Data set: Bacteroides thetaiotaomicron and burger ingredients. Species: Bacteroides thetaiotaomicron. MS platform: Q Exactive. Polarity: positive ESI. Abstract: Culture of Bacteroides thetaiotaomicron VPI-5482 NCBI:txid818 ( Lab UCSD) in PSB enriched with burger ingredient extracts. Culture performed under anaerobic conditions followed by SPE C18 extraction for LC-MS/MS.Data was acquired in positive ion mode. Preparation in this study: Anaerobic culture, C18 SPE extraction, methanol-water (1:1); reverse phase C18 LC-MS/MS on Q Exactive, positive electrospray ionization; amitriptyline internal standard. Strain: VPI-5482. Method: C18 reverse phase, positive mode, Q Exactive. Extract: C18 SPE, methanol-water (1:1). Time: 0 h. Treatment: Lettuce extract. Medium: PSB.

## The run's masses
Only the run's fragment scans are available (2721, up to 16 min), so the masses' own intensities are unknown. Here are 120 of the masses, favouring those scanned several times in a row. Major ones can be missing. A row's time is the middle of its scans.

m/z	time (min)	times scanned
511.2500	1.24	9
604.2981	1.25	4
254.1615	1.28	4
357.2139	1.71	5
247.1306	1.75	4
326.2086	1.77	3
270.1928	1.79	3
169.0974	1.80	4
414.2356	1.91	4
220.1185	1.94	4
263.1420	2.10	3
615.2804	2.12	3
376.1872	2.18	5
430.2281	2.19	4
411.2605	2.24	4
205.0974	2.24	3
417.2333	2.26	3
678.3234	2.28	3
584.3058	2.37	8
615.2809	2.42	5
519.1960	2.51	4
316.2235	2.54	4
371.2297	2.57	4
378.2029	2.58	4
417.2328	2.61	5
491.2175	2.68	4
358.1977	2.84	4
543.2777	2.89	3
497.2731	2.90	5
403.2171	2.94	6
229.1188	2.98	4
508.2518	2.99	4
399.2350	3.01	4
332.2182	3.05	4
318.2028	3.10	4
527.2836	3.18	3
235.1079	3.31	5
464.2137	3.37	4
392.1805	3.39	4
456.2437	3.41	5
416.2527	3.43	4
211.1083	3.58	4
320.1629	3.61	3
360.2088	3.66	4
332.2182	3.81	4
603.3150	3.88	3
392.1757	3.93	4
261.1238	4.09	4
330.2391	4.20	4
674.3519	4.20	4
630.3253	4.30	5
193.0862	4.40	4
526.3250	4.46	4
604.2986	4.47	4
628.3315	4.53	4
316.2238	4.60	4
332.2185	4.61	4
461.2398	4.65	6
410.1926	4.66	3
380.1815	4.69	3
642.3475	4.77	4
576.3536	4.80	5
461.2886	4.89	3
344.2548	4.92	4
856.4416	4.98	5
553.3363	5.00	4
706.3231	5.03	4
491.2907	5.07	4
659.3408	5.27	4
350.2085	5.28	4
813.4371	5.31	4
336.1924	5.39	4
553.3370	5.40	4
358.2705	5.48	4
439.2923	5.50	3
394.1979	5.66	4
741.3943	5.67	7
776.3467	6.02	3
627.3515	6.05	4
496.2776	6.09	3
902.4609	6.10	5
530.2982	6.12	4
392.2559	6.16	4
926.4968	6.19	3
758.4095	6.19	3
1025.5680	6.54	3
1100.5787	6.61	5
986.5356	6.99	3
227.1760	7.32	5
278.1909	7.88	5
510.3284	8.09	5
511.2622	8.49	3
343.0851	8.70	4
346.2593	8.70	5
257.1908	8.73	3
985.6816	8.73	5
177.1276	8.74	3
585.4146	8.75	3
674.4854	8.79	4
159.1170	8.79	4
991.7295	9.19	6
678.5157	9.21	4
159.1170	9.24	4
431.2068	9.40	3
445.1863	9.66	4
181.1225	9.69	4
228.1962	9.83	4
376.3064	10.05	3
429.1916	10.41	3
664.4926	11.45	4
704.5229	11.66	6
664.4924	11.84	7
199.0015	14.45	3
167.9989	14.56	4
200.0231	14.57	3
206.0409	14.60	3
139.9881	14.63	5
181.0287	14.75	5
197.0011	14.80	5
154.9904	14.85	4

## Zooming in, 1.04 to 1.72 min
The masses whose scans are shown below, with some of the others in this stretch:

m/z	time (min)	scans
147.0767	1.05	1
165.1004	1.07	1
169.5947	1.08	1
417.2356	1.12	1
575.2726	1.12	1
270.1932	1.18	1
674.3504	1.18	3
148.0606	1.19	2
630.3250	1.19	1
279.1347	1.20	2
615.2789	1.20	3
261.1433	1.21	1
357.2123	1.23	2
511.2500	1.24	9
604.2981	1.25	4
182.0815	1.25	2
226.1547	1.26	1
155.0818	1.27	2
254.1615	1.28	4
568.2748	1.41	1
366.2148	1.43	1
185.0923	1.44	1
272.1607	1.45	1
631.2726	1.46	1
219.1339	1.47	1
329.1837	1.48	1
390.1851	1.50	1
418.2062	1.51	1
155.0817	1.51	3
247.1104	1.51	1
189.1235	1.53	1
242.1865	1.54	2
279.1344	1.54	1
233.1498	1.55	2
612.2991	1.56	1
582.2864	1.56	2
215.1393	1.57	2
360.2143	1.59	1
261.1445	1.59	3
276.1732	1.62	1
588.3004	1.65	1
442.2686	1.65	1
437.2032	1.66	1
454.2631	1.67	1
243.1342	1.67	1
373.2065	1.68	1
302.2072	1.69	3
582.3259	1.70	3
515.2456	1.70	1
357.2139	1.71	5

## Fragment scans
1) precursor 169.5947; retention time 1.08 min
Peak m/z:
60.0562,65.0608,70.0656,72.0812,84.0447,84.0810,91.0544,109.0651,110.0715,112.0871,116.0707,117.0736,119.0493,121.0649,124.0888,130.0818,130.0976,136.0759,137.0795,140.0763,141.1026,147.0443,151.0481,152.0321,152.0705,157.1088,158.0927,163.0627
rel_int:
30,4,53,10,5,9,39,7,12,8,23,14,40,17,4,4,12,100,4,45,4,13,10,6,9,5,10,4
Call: Not annotated.

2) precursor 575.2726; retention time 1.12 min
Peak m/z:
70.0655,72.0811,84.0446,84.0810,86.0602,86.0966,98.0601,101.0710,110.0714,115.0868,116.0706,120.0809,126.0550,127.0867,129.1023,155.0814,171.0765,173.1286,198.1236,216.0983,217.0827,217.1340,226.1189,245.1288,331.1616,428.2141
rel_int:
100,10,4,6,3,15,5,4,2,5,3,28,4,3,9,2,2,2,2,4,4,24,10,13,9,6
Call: Ranked ion formulas (unconfirmed): C28H39N4O9+ 0.09. Small ions: 129.1023 C6H13N2O+, 120.0809 C8H10N+, 86.0966 C5H12N+, 84.0810 C5H10N+, 72.0811 C4H10N+, 70.0655 C4H8N+.

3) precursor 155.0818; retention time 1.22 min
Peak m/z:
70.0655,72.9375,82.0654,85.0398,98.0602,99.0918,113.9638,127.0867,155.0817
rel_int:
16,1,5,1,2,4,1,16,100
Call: [M+H]+ of C7H10N2O2; probably Cyclo-prolylglycine, O=C1NCC(=O)N2CCCC12 or a near isomer. Class: Carboxylic acids and derivatives.
Peak formulas, by exact mass:
70.0655 = C4H8N+
82.0654 = C5H8N+
98.0602 = C5H8NO+
99.0918 = C5H11N2+
127.0867 = C6H11N2O+
155.0817 = precursor

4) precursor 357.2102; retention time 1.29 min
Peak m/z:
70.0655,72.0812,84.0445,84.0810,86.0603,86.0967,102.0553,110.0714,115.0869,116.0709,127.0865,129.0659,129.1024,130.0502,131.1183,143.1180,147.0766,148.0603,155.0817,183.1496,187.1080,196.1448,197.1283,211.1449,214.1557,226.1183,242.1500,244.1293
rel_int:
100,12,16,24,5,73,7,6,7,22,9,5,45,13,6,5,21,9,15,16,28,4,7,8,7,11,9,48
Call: Small ions: 155.0817 C7H11N2O2+, 147.0766 C5H11N2O3+, 131.1183 C6H15N2O+, 130.0502 C5H8NO3+, 129.1024 C6H13N2O+, 127.0865 C6H11N2O+, 116.0709 C5H10NO2+, 115.0869 C5H11N2O+, 110.0714 C5H8N3+, 102.0553 C4H8NO2+, 86.0967 C5H12N+, 86.0603 C4H8NO+, 84.0810 C5H10N+, 84.0445 C4H6NO+, 72.0812 C4H10N+, 70.0655 C4H8N+.

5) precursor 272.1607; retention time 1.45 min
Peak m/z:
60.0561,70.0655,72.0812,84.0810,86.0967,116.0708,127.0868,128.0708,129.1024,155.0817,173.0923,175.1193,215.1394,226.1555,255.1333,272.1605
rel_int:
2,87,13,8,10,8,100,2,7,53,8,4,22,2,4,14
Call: Tentatively Gly-Pro-Val, CC(C)C(NC(=O)C1CCCN1C(=O)CN)C(=O)O or a related isomer (C12H21N3O4, [M+H]+). Class: Polypeptides.
Peak formulas, by exact mass:
70.0655 = C4H8N+
72.0812 = C4H10N+
84.0810 = C5H10N+
86.0967 = C5H12N+
116.0708 = C5H10NO2+
127.0868 = C6H11N2O+
129.1024 = C6H13N2O+
155.0817 = C7H11N2O2+
173.0923 = C7H13N2O3+
215.1394 = C10H19N2O3+
272.1605 = precursor

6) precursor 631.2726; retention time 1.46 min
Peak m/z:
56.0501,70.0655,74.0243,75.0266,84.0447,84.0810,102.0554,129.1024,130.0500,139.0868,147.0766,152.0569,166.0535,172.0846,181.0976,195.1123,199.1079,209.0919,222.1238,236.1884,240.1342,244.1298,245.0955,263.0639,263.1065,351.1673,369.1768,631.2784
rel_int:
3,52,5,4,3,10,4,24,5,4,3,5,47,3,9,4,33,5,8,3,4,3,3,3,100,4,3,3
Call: Small ions: 130.0500 C5H8NO3+, 129.1024 C6H13N2O+, 84.0810 C5H10N+, 70.0655 C4H8N+.

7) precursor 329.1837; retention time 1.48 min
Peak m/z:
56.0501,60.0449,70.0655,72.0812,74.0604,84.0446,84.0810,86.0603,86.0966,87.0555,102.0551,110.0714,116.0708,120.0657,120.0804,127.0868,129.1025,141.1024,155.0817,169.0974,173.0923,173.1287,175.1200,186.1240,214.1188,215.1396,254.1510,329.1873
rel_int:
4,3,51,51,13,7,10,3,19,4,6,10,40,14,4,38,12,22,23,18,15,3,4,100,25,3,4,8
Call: Small ions: 173.0923 C7H13N2O3+, 169.0974 C8H13N2O2+, 155.0817 C7H11N2O2+, 141.1024 C7H13N2O+, 129.1025 C6H13N2O+, 127.0868 C6H11N2O+, 120.0657 C4H10NO3+, 116.0708 C5H10NO2+, 110.0714 C5H8N3+, 102.0551 C4H8NO2+, 86.0966 C5H12N+, 84.0810 C5H10N+, 84.0446 C4H6NO+, 74.0604 C3H8NO+, 72.0812 C4H10N+, 70.0655 C4H8N+.

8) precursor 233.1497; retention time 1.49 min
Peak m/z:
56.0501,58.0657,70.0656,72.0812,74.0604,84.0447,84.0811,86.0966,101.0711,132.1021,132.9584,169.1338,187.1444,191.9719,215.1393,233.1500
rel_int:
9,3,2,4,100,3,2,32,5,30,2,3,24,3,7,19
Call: C10H21N2O4+; most likely C10H20N2O4 as [M+H]+. No structure assigned.
Peak formulas, by exact mass:
56.0501 = C3H6N+
74.0604 = C3H8NO+
86.0966 = C5H12N+
101.0711 = C4H9N2O+
132.1021 = C6H14NO2+
187.1444 = C9H19N2O2+
215.1393 = C10H19N2O3+
233.1500 = precursor

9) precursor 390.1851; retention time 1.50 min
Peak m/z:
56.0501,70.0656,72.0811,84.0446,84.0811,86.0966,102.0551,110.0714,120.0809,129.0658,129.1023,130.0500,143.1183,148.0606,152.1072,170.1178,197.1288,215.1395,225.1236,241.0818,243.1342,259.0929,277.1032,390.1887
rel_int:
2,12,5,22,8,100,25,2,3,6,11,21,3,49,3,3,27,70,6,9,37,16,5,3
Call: Small ions: 148.0606 C5H10NO4+, 130.0500 C5H8NO3+, 129.1023 C6H13N2O+, 129.0658 C5H9N2O2+, 102.0551 C4H8NO2+, 86.0966 C5H12N+, 84.0811 C5H10N+, 84.0446 C4H6NO+, 70.0656 C4H8N+.

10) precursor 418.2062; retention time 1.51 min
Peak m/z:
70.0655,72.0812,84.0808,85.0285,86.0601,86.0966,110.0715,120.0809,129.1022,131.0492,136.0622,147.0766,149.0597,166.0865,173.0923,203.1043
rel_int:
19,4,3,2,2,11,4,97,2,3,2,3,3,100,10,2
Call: Small ions: 173.0923 C7H13N2O3+, 120.0809 C8H10N+, 86.0966 C5H12N+, 70.0655 C4H8N+.

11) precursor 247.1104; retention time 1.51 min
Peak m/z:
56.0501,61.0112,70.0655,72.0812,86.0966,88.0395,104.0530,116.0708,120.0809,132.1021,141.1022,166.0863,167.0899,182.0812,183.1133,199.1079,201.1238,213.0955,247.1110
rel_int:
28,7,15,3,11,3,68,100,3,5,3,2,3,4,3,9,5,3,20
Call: [M+H]+ of C10H18N2O3S; probably Methionylproline, CSCCC(N)C(=O)N1CCCC1C(=O)O or a near isomer. Class: Carboxylic acids and derivatives.
Peak formulas, by exact mass:
56.0501 = C3H6N+
61.0112 = C2H5S+
70.0655 = C4H8N+
86.0966 = C5H12N+
104.0530 = C4H10NS+
116.0708 = C5H10NO2+
132.1021 = C6H14NO2+
199.1079 = C9H15N2O3+
201.1238 = C9H17N2O3+
247.1110 = precursor

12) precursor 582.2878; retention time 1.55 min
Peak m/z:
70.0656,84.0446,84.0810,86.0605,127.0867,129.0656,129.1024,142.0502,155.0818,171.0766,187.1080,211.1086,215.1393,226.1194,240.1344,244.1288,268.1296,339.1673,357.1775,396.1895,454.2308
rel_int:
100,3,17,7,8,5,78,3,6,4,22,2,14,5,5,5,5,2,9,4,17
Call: Best ion formula, uncertain: C25H40N7O9+.
Peak formulas, by exact mass:
70.0656 = C4H8N+
84.0810 = C5H10N+
86.0605 = C4H8NO+
127.0867 = C6H11N2O+
129.0656 = C5H9N2O2+
129.1024 = C6H13N2O+
155.0818 = C7H11N2O2+
187.1080 = C8H15N2O3+
215.1393 = C10H19N2O3+
226.1194 = C10H16N3O3+
240.1344 = C11H18N3O3+
244.1288 = C10H18N3O4+
268.1296 = C12H18N3O4+
357.1775 = C15H25N4O6+
454.2308 = C20H32N5O7+

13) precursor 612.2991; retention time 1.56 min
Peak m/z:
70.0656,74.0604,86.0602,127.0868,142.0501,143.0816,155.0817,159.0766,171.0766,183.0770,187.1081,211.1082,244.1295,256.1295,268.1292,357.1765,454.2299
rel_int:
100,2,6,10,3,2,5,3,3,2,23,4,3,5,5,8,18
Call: C26H42N7O10+; most likely C26H41N7O10 as [M+H]+. No structure assigned. Class: Polypeptides.
Peak formulas, by exact mass:
70.0656 = C4H8N+
86.0602 = C4H8NO+
127.0868 = C6H11N2O+
155.0817 = C7H11N2O2+
187.1081 = C8H15N2O3+
211.1082 = C10H15N2O3+
256.1295 = C11H18N3O4+
268.1292 = C12H18N3O4+
454.2299 = C20H32N5O7+

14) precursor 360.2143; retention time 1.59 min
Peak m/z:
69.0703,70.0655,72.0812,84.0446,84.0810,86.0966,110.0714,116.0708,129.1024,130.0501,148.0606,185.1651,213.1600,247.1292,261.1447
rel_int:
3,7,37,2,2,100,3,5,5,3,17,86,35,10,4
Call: C16H30N3O6+; most likely C16H29N3O6 as [M+H]+. No structure assigned. Class: Polypeptides.
Peak formulas, by exact mass:
70.0655 = C4H8N+
72.0812 = C4H10N+
86.0966 = C5H12N+
116.0708 = C5H10NO2+
129.1024 = C6H13N2O+
148.0606 = C5H10NO4+
185.1651 = C10H21N2O+
213.1600 = C11H21N2O2+
247.1292 = C10H19N2O5+
Chance of each structure for C16H29N3O6 [M+H]+:
Leu-Val-Glu, CC(C)CC(N)C(=O)NC(C(=O)NC(CCC(=O)O)C(=O)O)C(C)C: 0.18
Ile-Val-Glu, CCC(C)C(N)C(=O)NC(C(=O)NC(CCC(=O)O)C(=O)O)C(C)C: 0.09
Val-Leu-Glu, CC(C)CC(NC(=O)C(N)C(C)C)C(=O)NC(CCC(=O)O)C(=O)O: 0.04
other: 0.69

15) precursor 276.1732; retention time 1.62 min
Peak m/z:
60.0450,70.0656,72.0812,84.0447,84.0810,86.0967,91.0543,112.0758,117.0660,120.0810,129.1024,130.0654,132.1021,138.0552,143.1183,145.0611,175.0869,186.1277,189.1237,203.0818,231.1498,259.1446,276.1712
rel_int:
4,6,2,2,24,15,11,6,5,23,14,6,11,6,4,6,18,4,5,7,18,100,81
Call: Small ions: 132.1021 C6H14NO2+, 130.0654 C9H8N+, 129.1024 C6H13N2O+, 120.0810 C8H10N+, 117.0660 C4H9N2O2+, 112.0758 C6H10NO+, 91.0543 C7H7+, 86.0967 C5H12N+, 84.0810 C5H10N+, 70.0656 C4H8N+.

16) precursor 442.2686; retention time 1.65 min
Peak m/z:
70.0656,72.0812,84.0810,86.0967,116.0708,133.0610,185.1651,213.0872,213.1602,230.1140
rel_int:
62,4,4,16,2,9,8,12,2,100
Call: Best ion formula, uncertain: C20H36N5O6+. A better scan would help confirm this.
Peak formulas, by exact mass:
70.0656 = C4H8N+
86.0967 = C5H12N+
133.0610 = C4H9N2O3+
185.1651 = C10H21N2O+
213.0872 = C9H13N2O4+
230.1140 = C9H16N3O4+

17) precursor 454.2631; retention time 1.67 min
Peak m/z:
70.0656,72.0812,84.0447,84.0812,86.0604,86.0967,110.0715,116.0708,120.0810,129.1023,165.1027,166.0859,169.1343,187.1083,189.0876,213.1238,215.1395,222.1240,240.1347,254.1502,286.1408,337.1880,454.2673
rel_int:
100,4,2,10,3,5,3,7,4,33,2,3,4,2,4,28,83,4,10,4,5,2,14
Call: Small ions: 129.1023 C6H13N2O+, 116.0708 C5H10NO2+, 84.0812 C5H10N+, 70.0656 C4H8N+.

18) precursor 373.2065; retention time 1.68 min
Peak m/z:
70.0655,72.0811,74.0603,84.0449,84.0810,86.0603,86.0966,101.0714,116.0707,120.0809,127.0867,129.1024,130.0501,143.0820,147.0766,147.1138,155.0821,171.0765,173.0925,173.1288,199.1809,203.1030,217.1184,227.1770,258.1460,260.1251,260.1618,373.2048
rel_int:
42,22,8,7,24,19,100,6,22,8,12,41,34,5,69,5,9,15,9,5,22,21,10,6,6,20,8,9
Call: C16H29N4O6+; most likely C16H28N4O6 as [M+H]+. No structure assigned.
Peak formulas, by exact mass:
70.0655 = C4H8N+
72.0811 = C4H10N+
74.0603 = C3H8NO+
84.0449 = C4H6NO+
84.0810 = C5H10N+
86.0603 = C4H8NO+
86.0966 = C5H12N+
101.0714 = C4H9N2O+
116.0707 = C5H10NO2+
120.0809 = C8H10N+
127.0867 = C6H11N2O+
129.1024 = C6H13N2O+
130.0501 = C5H8NO3+
143.0820 = C6H11N2O2+
147.0766 = C5H11N2O3+
147.1138 = C6H15N2O2+
155.0821 = C7H11N2O2+
171.0765 = C7H11N2O3+
173.0925 = C7H13N2O3+
173.1288 = C8H17N2O2+
199.1809 = C11H23N2O+
203.1030 = C8H15N2O4+
217.1184 = C9H17N2O4+
258.1460 = C11H20N3O4+
260.1251 = C10H18N3O5+
260.1618 = C11H22N3O4+
373.2048 = precursor

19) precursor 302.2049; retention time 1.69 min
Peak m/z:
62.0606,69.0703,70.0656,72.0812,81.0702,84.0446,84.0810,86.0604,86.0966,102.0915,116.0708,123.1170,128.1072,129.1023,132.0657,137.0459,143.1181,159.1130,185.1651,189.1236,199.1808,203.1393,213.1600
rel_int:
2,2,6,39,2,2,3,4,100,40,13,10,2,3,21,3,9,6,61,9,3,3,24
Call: Small ions: 102.0915 C5H12NO+, 86.0966 C5H12N+, 72.0812 C4H10N+, 70.0656 C4H8N+.

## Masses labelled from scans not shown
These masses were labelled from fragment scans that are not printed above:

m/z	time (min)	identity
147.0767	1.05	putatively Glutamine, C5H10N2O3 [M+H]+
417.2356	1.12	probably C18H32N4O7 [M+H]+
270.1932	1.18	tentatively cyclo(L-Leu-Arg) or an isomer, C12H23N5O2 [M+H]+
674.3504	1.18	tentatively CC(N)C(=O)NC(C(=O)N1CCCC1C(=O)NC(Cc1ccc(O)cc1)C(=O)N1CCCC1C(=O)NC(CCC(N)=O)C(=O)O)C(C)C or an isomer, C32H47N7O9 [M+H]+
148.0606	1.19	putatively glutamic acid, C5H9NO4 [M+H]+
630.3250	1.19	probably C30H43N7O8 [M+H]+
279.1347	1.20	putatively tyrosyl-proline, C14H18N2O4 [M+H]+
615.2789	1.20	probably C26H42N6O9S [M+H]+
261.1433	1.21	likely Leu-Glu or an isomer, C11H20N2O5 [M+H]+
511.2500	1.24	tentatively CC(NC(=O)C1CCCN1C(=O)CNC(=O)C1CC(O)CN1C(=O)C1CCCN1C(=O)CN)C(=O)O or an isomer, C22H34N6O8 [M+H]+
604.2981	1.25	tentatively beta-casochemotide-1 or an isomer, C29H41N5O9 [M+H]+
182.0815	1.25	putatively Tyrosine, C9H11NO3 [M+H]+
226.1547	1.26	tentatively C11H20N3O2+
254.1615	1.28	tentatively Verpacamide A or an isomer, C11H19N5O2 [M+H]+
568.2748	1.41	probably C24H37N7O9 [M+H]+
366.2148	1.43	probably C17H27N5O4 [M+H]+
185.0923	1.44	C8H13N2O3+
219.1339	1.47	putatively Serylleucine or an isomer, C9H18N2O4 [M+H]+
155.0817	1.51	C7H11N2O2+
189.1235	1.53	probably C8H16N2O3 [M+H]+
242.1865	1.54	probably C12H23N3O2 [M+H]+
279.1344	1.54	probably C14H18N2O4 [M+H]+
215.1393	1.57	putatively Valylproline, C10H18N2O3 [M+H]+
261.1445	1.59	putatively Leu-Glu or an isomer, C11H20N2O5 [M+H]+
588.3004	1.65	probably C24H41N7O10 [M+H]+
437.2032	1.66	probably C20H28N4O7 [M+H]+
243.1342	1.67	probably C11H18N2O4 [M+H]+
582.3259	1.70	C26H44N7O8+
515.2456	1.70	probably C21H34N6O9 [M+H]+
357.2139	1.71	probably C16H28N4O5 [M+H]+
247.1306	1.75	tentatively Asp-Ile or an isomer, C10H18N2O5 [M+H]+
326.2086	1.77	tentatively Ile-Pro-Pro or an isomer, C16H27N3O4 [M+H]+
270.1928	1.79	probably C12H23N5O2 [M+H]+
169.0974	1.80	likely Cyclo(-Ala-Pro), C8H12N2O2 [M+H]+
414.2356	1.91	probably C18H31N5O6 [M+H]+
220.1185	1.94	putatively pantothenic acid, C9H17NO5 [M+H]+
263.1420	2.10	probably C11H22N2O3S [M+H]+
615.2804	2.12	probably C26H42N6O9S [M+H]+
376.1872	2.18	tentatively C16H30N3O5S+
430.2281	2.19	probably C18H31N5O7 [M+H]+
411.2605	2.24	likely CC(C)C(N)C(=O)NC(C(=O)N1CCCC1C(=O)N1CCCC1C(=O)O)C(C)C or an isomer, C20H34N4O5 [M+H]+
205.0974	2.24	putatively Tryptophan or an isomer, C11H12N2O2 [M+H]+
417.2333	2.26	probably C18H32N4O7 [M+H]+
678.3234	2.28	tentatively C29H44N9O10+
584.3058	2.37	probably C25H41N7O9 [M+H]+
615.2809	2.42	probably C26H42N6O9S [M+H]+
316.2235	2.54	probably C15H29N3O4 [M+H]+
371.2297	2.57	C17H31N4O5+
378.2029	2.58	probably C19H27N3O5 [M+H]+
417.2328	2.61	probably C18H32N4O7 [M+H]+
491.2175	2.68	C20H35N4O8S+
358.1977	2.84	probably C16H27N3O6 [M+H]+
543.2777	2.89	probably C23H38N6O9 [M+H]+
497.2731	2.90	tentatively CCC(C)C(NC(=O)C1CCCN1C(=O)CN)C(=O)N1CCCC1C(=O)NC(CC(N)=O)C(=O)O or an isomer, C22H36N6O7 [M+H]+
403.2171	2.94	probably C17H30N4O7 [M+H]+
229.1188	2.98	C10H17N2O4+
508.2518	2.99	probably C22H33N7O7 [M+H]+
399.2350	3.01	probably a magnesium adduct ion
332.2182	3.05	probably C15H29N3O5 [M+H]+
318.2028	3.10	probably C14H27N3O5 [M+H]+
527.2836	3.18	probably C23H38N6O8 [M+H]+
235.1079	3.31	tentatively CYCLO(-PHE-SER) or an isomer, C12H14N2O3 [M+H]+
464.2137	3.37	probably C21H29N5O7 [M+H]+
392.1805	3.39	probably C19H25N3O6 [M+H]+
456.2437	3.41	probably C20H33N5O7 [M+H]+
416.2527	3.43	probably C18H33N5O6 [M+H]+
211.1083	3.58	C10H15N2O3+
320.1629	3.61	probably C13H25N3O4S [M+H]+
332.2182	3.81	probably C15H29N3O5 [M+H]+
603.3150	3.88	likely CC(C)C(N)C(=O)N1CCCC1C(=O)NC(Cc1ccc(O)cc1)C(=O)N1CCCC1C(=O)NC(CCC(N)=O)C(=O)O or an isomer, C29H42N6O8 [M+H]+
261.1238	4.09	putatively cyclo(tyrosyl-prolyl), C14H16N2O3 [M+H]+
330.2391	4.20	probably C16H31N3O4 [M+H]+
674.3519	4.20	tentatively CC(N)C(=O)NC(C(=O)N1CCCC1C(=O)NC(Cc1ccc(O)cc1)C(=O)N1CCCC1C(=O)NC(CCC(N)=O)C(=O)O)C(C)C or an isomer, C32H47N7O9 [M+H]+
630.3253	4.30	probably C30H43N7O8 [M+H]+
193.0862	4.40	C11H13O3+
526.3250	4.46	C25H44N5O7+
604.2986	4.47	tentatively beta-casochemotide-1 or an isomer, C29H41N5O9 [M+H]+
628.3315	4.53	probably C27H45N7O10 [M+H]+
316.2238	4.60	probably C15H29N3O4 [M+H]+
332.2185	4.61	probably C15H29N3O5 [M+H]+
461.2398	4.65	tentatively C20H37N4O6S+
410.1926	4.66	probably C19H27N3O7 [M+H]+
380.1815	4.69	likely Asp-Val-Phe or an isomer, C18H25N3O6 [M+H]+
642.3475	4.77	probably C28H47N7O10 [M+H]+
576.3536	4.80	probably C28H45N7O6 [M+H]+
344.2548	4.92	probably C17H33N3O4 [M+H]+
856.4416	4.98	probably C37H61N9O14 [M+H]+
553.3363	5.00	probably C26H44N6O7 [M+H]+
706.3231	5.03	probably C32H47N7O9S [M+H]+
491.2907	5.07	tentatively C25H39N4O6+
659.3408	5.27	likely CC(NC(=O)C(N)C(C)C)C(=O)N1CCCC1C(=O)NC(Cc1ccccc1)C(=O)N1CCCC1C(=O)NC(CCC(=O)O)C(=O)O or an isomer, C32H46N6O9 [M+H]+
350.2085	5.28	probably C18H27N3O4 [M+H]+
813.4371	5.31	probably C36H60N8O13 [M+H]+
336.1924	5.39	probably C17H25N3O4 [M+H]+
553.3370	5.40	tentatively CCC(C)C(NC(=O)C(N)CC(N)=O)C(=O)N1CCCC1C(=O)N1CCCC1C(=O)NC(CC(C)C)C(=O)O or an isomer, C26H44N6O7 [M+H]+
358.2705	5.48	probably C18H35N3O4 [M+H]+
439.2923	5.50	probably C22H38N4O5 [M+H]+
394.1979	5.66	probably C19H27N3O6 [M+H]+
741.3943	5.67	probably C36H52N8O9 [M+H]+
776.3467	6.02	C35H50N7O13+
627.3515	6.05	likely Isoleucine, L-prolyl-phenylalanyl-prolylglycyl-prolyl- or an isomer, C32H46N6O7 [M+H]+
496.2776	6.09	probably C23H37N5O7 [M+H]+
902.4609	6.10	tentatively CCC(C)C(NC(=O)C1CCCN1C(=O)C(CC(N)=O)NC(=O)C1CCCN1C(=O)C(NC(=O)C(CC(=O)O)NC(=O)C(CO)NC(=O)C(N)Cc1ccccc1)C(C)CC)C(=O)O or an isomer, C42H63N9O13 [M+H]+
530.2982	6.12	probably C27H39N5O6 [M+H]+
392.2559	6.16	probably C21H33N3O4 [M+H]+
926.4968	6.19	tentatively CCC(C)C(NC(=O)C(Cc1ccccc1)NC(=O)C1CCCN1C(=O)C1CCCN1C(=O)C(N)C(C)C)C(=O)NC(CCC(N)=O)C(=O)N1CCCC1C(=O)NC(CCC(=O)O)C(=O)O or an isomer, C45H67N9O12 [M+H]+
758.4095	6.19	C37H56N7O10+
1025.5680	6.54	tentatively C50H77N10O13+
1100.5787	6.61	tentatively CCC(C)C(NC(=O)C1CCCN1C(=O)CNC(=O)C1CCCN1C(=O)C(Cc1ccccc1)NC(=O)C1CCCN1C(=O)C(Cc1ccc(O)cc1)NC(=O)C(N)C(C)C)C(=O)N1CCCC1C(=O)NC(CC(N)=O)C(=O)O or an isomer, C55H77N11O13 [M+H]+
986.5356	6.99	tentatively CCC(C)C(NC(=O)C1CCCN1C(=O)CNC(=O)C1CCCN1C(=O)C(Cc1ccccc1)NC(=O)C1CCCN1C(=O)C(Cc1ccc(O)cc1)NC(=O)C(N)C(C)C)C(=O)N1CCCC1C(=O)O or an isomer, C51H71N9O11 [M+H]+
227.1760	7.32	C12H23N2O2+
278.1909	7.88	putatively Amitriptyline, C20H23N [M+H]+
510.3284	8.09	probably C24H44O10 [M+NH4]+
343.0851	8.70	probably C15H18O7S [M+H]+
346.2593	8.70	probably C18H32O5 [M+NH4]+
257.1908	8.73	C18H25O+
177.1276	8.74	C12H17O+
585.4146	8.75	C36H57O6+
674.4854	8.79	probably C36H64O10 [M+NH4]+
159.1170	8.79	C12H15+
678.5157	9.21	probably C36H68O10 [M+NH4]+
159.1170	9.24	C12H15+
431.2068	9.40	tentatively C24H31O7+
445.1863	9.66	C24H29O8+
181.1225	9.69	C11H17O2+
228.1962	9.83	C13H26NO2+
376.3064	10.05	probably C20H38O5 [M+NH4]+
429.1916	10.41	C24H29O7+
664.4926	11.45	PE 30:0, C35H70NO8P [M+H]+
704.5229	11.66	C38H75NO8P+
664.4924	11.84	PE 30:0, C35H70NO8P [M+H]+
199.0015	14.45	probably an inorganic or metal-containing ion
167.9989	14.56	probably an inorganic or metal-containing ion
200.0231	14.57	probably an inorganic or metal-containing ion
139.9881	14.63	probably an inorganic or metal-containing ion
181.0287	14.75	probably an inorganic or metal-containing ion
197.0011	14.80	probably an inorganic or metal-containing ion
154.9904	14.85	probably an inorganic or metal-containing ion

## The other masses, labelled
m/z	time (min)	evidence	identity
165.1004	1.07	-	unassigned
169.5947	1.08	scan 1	unassigned
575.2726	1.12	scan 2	unassigned
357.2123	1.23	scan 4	unassigned
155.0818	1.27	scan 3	likely Cyclo-prolylglycine or an isomer, C7H10N2O2 [M+H]+
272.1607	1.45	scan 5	tentatively Gly-Pro-Val or an isomer, C12H21N3O4 [M+H]+
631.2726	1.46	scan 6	unassigned
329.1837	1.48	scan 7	unassigned
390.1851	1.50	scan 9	unassigned
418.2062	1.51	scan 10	unassigned
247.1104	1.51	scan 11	likely Methionylproline or an isomer, C10H18N2O3S [M+H]+
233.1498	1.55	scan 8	probably C10H20N2O4 [M+H]+
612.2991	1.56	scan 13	probably C26H41N7O10 [M+H]+
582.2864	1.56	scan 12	tentatively C25H40N7O9+
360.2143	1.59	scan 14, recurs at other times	probably C16H29N3O6 [M+H]+ (perhaps background, or a peak's tail)
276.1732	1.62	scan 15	unassigned
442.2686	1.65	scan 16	tentatively C20H36N5O6+
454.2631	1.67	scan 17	unassigned
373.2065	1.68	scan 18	probably C16H28N4O6 [M+H]+
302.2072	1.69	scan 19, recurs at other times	unassigned (perhaps background, or a peak's tail)
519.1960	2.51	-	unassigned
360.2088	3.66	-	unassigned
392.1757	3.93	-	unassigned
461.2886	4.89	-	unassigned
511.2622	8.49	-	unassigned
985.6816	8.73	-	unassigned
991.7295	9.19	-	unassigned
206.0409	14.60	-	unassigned